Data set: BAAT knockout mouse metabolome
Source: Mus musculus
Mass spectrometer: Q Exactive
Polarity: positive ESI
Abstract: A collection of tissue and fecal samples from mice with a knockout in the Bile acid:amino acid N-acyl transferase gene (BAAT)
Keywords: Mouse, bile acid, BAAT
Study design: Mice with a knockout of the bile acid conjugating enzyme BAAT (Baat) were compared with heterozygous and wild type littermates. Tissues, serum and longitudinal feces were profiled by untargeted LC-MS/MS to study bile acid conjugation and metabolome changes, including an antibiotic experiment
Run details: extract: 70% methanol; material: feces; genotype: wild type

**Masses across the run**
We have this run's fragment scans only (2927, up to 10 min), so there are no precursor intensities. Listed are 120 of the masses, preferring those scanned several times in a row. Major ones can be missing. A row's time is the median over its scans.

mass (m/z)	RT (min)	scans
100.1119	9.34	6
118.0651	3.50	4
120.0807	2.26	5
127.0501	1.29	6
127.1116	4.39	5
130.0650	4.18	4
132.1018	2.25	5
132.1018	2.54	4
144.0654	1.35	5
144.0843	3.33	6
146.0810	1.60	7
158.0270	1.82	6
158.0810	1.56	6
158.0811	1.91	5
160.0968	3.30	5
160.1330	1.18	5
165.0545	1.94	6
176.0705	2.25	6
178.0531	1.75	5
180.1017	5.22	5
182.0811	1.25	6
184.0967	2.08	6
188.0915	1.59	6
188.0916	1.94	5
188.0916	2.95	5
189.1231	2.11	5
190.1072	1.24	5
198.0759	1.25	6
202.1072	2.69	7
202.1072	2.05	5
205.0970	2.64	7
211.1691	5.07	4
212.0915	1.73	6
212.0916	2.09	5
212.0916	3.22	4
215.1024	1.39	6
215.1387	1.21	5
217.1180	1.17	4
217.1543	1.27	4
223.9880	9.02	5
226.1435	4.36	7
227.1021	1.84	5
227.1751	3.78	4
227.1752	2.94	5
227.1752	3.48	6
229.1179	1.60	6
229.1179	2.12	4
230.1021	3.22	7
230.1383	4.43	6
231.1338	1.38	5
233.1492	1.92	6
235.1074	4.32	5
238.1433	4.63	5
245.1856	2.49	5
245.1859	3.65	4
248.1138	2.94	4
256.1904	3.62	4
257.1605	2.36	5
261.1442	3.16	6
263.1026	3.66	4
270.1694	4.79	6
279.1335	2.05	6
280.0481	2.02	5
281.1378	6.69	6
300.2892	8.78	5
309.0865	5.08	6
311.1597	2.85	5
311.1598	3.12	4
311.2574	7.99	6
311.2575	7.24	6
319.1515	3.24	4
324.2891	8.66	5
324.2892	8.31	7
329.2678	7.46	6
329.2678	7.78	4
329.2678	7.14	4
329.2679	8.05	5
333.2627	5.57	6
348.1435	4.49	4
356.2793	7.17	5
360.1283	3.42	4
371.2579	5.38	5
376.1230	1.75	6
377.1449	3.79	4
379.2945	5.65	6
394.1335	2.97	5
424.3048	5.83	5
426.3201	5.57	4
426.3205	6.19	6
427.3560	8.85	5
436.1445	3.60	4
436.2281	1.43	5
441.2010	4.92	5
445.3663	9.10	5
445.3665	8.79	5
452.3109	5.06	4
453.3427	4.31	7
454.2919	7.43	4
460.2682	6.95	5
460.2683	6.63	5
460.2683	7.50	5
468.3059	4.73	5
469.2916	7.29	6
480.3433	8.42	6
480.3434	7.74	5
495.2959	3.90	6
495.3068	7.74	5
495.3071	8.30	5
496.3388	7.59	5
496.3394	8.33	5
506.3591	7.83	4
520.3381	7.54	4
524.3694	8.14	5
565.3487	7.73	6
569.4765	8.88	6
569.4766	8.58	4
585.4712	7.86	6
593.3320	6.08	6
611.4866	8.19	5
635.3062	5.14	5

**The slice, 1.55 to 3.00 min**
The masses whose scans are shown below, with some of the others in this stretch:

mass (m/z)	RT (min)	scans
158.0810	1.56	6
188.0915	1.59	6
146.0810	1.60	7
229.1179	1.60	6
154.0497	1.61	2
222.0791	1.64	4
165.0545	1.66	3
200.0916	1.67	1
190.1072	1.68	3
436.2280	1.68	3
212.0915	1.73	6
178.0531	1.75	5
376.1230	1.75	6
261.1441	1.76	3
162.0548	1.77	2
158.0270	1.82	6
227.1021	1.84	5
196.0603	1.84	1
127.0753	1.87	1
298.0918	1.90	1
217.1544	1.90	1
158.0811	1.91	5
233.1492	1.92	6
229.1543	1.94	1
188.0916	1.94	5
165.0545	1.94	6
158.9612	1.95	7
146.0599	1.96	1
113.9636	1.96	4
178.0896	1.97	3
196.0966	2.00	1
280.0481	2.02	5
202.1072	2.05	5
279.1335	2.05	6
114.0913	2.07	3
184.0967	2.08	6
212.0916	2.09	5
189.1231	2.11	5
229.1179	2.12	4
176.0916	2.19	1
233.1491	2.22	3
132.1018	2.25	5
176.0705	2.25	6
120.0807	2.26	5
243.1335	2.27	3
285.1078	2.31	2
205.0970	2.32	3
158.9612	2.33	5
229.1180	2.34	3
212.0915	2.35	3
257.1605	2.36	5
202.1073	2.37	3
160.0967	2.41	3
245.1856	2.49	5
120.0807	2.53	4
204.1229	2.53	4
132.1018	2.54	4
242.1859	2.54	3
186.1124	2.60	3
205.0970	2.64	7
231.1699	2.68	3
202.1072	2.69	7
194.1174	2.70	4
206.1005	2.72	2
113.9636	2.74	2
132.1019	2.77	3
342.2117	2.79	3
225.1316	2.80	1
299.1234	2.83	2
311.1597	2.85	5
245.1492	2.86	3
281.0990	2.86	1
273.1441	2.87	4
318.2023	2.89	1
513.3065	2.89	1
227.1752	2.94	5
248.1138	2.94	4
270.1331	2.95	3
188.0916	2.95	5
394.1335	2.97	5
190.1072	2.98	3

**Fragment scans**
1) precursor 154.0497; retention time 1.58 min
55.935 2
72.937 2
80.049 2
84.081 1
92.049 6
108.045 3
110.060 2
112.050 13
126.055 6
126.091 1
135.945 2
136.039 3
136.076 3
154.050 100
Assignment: Fragment formulas: 126.055 C6H8NO2+, 92.049 C6H6N+. Ion formula C7H8NO3+; adduct and structure open.

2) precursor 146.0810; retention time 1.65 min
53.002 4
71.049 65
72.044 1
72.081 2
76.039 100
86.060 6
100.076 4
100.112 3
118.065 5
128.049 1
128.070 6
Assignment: Ion formula C6H12NO3+; adduct and structure open. Likely class: Carboxylic acids and derivatives.

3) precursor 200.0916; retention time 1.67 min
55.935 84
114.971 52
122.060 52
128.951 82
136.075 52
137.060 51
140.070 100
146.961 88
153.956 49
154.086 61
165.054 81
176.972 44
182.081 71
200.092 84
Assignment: Ion formula C9H14NO4+; adduct and structure open. A better scan would help confirm this.

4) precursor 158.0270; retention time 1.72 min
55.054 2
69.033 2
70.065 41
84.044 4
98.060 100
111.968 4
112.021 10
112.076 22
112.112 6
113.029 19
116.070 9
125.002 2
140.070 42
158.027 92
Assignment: Ion formula probably C6H8NO2S+.
Possible structures for C6H7NO2S [M+H]+ (probability): Cc1ncsc1CC(=O)O, p=0.21 | not listed, p=0.79

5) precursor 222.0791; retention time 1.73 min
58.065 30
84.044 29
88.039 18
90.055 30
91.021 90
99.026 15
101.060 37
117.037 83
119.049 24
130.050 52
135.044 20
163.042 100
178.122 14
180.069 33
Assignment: Likely N-Acetyl-S- (3-hydroxypropyl)-cysteine, CC(=O)NC(CSCCCO)C(=O)O (C8H15NO4S, [M+H]+). Likely class: Carboxylic acids and derivatives.
Possible structures for C8H15NO4S [M+H]+ (probability): N-Acetyl-S- (3-hydroxypropyl)-cysteine, CC(=O)NC(CSCCCO)C(=O)O, p=0.74 | N-Acetyl-S-(2-hydroxypropyl)-cysteine, CC(=O)NC(CSCC(C)O)C(=O)O, p=0.04 | not listed, p=0.22

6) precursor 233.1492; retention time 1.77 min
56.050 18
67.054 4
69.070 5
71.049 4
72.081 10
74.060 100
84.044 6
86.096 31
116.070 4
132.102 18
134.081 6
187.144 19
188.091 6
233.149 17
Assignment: Ion C10H21N2O4+, likely [M+H]+ of C10H20N2O4; structure open. Likely class: Carboxylic acids and derivatives.

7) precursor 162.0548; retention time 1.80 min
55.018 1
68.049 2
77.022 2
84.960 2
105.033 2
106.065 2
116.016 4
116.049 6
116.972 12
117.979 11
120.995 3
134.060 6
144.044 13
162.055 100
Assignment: Ion C9H8NO2+, likely [M+H]+ of C9H7NO2; structure open.

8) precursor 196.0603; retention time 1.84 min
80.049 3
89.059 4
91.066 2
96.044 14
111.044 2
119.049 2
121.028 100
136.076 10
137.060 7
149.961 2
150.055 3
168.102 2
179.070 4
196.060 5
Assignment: Ion C9H10NO4+, likely [M+H]+ of C9H9NO4; structure open.

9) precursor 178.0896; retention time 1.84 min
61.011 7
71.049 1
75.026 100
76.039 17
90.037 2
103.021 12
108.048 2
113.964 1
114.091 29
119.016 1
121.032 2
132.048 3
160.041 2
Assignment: Ion formula probably C7H16NO2S+.

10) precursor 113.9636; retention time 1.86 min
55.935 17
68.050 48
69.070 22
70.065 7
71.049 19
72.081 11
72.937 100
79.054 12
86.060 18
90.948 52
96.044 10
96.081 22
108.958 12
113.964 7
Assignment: Likely iron adduct ion: FeC2H4NO+.

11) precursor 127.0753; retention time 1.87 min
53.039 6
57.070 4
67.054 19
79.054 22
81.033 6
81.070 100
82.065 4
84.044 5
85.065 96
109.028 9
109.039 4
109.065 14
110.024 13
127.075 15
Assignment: Assigned product ions: 109.065 C7H9O+, 85.065 C5H9O+, 81.070 C6H9+, 79.054 C6H7+, 67.054 C5H7+, 53.039 C4H5+. Ion formula C7H11O2+; adduct and structure open.

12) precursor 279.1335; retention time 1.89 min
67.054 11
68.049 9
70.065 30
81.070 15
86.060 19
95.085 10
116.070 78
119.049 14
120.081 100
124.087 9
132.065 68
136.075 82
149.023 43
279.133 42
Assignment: Fragment formulas: 136.075 C8H10NO+, 120.081 C8H10N+. Likely tyrosyl-proline, NC(Cc1ccc(O)cc1)C(=O)N1CCCC1C(=O)O or a close isomer (C14H18N2O4, [M+H]+). Likely class: Carboxylic acids and derivatives.
Possible structures for C14H18N2O4 [M+H]+ (probability): tyrosyl-proline, NC(Cc1ccc(O)cc1)C(=O)N1CCCC1C(=O)O, p=0.33 | NC(Cc1ccccc1)C(=O)N1CC(O)CC1C(=O)O, p=0.12 | not listed, p=0.55

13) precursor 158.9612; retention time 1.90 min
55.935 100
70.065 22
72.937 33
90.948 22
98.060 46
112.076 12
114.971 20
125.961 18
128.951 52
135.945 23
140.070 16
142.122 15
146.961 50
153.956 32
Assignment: Likely iron adduct ion: FeC3H5NO3+.

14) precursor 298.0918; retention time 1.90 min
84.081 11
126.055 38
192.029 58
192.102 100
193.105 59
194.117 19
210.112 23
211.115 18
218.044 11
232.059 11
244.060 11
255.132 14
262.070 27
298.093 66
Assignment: Ion formula probably C13H16NO7+.

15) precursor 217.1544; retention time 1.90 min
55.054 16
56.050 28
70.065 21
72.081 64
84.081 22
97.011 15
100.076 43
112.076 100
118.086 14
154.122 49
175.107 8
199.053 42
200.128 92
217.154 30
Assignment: [M+H]+ of C10H20N2O3; best candidate, uncertain: 2-(5-aminopentanoylamino)-3-methylbutanoic acid, CC(C)C(NC(=O)CCCCN)C(=O)O. Likely class: Carboxylic acids and derivatives.
Possible structures for C10H20N2O3 [M+H]+ (probability): 2-(5-aminopentanoylamino)-3-methylbutanoic acid, CC(C)C(NC(=O)CCCCN)C(=O)O, p=0.58 | 2-(5-aminopentanoylamino)pentanoic acid, CCCC(NC(=O)CCCCN)C(=O)O, p=0.05 | not listed, p=0.37

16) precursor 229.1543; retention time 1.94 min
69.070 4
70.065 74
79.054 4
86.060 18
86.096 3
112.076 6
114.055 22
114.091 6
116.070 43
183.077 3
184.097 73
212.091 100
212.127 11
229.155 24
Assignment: Assigned product ions: 184.097 C9H14NO3+, 116.070 C5H10NO2+, 114.055 C5H8NO2+, 70.065 C4H8N+. Ion C11H21N2O3+, likely [M+H]+ of C11H20N2O3; structure open. Likely class: Carboxylic acids and derivatives.
Possible structures for C11H20N2O3 [M+H]+ (probability): 1-(6-aminohexanoyl)pyrrolidine-2-carboxylic acid, NCCCCCC(=O)N1CCCC1C(=O)O (in silico), p=0.10 | not listed, p=0.90

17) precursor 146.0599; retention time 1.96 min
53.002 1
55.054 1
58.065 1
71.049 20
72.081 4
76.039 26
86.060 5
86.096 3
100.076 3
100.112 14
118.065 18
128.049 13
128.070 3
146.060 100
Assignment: Fragment formulas: 128.049 C9H6N+, 118.065 C8H8N+. Ion formula C9H8NO+; adduct and structure open.

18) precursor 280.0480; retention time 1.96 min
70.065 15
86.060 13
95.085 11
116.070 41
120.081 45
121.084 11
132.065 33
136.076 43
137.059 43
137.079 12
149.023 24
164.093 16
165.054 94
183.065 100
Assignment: Candidate ion formulas, none certain: C9H14NO7S+, score 0.24. Small ions: 136.076 C8H10NO+, 132.065 C5H10NO3+, 120.081 C8H10N+, 116.070 C5H10NO2+, 70.065 C4H8N+.

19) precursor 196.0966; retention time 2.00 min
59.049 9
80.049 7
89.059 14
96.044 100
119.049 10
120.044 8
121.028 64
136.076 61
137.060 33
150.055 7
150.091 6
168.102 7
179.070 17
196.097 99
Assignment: Likely Tyrosine methyl ester, COC(=O)C(N)Cc1ccc(O)cc1 (C10H13NO3, [M+H]+). Likely class: Carboxylic acids and derivatives.
Possible structures for C10H13NO3 [M+H]+ (probability): Tyrosine methyl ester, COC(=O)C(N)Cc1ccc(O)cc1, p=0.82 | not listed, p=0.18

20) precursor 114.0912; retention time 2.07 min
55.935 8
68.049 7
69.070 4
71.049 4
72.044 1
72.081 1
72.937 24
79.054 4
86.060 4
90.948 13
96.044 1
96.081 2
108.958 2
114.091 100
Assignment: Ion C6H12NO+, likely [M+H]+ of C6H11NO; structure open.

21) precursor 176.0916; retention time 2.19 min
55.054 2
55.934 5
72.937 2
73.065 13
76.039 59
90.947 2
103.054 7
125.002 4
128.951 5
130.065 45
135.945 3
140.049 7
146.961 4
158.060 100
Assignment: Ion C7H14NO4+, likely [M+H]+ of C7H13NO4; structure open.

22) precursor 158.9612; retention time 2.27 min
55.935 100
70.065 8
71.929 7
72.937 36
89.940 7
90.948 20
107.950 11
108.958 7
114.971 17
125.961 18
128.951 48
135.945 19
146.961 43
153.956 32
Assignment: Likely inorganic or metal-containing ion.

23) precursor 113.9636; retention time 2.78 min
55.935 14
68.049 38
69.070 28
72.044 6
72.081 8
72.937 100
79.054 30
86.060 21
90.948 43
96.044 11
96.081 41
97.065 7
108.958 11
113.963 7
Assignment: Likely iron adduct ion: FeC2H4NO+.

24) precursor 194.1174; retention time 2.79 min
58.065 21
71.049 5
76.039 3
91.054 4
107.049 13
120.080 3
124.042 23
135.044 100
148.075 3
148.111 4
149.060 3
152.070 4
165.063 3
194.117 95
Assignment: [M]+ of C11H16NO2; best candidate, uncertain: (4-carboxyphenyl)methyl-trimethylazanium, C[N+](C)(C)Cc1ccc(C(=O)O)cc1.
Possible structures for C11H16NO2 [M]+ (probability): (4-carboxyphenyl)methyl-trimethylazanium, C[N+](C)(C)Cc1ccc(C(=O)O)cc1, p=0.55 | (3-carboxyphenyl)methyl-trimethylazanium, C[N+](C)(C)Cc1cccc(C(=O)O)c1, p=0.06 | not listed, p=0.39

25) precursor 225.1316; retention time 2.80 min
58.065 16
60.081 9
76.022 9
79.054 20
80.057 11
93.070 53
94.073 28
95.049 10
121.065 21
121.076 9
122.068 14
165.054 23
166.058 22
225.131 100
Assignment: Mass differences fit C3H9N to 166.058. Small ions: 121.065 C8H9O+, 95.049 C6H7O+, 93.070 C7H9+, 79.054 C6H7+, 58.065 C3H8N+.

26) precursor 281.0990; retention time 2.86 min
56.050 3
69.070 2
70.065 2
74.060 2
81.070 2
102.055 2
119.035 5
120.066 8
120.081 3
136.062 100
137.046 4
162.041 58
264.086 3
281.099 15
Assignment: Assigned ions: 162.041 C6H4N5O+, 136.062 C5H6N5+, 120.066 C4H10NO3+. [M+H]+ of C10H12N6O4; best candidate, uncertain: 3-hydroxy-2-(7H-purin-6-ylcarbamoylamino)butanoic acid, CC(O)C(NC(=O)Nc1ncnc2nc[nH]c12)C(=O)O.
Possible structures for C10H12N6O4 [M+H]+ (probability): 3-hydroxy-2-(7H-purin-6-ylcarbamoylamino)butanoic acid, CC(O)C(NC(=O)Nc1ncnc2nc[nH]c12)C(=O)O, p=0.65 | not listed, p=0.35

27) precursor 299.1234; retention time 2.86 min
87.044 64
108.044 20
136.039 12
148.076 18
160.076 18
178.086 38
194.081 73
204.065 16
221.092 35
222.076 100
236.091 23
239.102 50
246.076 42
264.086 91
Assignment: Ion formula C13H19N2O6+; adduct and structure open.

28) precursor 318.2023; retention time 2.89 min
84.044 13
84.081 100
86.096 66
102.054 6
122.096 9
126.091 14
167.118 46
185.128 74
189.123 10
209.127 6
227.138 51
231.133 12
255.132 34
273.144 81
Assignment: Candidate ion formulas, none certain: C14H28N3O5+, score 0.11. Mass differences fit C2H7N to 273.144, C3H9NO2 to 227.138. Small ions: 167.118 C9H15N2O+, 126.091 C7H12NO+, 86.096 C5H12N+, 84.081 C5H10N+, 84.044 C4H6NO+.

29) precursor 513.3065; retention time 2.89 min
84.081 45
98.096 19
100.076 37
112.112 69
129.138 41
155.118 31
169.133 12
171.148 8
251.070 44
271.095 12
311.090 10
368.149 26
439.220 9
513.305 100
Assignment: Candidate ion formulas, none certain: C28H41N4O5+, score 0.20. Small ions: 155.118 C8H15N2O+, 129.138 C7H17N2+, 112.112 C7H14N+, 100.076 C5H10NO+, 84.081 C5H10N+.

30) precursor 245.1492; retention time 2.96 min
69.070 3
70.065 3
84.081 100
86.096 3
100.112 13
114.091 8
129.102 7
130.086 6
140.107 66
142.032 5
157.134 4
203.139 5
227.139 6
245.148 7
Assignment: Ion C11H21N2O4+, likely [M+H]+ of C11H20N2O4; structure open. Likely class: Carboxylic acids and derivatives.
Possible structures for C11H20N2O4 [M+H]+ (probability): 2-acetamido-6-(propanoylamino)hexanoic acid, CCC(=O)NCCCCC(NC(C)=O)C(=O)O (in silico), p=0.22 | not listed, p=0.78

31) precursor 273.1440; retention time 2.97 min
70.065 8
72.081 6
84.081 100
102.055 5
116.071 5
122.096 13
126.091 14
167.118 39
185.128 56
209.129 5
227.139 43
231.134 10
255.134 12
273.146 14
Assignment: Ion C12H21N2O5+, likely [M+H]+ of C12H20N2O5; structure open.
Possible structures for C12H20N2O5 [M+H]+ (probability): 2-acetamido-6-(4-hydroxy-2-oxopyrrolidin-1-yl)hexanoic acid, CC(=O)NC(CCCCN1CC(O)CC1=O)C(=O)O, p=0.50 | not listed, p=0.50

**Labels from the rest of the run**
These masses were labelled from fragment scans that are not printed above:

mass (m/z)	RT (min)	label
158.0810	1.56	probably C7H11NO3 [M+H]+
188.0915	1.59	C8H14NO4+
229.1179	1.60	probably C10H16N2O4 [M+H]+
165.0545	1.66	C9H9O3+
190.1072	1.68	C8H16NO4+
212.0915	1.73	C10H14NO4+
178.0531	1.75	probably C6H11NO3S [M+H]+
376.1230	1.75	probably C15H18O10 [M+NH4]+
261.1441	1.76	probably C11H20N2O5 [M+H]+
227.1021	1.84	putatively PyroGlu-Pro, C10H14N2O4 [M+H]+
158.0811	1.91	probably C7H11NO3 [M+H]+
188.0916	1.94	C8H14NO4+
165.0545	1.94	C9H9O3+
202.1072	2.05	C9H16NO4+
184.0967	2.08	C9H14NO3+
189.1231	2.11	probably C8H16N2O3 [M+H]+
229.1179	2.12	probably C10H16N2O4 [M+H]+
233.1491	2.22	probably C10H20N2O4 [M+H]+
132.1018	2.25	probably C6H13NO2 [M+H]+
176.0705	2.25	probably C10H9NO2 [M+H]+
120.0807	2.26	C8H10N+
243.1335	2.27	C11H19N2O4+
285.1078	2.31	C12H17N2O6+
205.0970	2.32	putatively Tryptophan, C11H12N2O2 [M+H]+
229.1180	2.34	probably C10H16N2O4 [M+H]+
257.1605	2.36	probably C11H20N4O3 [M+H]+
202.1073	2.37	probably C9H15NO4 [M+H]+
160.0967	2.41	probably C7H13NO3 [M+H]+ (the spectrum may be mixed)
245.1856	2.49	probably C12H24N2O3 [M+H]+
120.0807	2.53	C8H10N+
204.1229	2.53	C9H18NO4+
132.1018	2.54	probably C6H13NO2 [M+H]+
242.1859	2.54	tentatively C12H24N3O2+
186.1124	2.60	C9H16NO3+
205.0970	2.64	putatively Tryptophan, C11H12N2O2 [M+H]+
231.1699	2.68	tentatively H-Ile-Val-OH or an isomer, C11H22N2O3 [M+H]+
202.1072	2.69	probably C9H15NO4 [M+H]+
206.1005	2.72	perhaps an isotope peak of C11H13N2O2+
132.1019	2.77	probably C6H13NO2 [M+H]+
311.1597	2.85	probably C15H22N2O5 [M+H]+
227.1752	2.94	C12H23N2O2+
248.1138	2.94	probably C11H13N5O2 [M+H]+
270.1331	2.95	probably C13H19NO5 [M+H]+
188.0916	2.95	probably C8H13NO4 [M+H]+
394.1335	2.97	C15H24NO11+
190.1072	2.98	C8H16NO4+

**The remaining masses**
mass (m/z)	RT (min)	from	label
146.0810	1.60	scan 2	C6H12NO3+
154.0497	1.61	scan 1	C7H8NO3+
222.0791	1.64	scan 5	likely N-Acetyl-S- (3-hydroxypropyl)-cysteine, C8H15NO4S [M+H]+
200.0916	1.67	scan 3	probably C9H14NO4+
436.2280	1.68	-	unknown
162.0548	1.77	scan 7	probably C9H7NO2 [M+H]+
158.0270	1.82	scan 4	tentatively C6H8NO2S+
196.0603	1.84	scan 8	probably C9H9NO4 [M+H]+
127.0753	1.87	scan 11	C7H11O2+
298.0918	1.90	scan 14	tentatively C13H16NO7+
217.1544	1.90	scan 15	tentatively 2-(5-aminopentanoylamino)-3-methylbutanoic acid, C10H20N2O3 [M+H]+
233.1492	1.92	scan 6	probably C10H20N2O4 [M+H]+
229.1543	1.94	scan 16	probably C11H20N2O3 [M+H]+
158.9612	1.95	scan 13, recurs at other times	probably an iron adduct ion (perhaps background, or a peak's tail)
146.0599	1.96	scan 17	probably C9H8NO+
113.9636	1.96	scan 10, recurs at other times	probably an iron adduct ion (perhaps background, or a peak's tail)
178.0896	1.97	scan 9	tentatively C7H16NO2S+
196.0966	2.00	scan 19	likely Tyrosine methyl ester, C10H13NO3 [M+H]+
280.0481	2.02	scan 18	unknown
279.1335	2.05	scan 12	likely tyrosyl-proline or an isomer, C14H18N2O4 [M+H]+
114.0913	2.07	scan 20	probably C6H11NO [M+H]+
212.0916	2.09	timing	probably [M+H-NH3]+ of the molecule that gives 229.1179 (C10H16N2O4)
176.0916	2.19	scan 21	probably C7H13NO4 [M+H]+
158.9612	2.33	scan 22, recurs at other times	probably an inorganic or metal-containing ion (perhaps background, or a peak's tail)
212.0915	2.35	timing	probably [M+H-NH3]+ of the molecule that gives 229.1180 (C10H16N2O4)
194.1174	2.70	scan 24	tentatively (4-carboxyphenyl)methyl-trimethylazanium, C11H16NO2 [M]+, usually a lab contaminant
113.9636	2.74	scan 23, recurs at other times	probably an iron adduct ion (perhaps background, or a peak's tail)
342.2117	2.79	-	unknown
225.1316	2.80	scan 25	unknown
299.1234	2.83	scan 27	C13H19N2O6+
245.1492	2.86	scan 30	probably C11H20N2O4 [M+H]+
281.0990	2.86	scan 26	tentatively 3-hydroxy-2-(7H-purin-6-ylcarbamoylamino)butanoic acid, C10H12N6O4 [M+H]+
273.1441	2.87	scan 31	probably C12H20N2O5 [M+H]+
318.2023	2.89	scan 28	unknown
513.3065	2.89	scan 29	unknown

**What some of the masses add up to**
- At 2.12 min, 2 masses probably come from one molecule, C10H16N2O4: 229.1179 [M+H]+ and 212.0916 [M+H-NH3]+.
- At 2.34 min, 2 masses probably come from one molecule, C10H16N2O4: 229.1180 [M+H]+ and 212.0915 [M+H-NH3]+.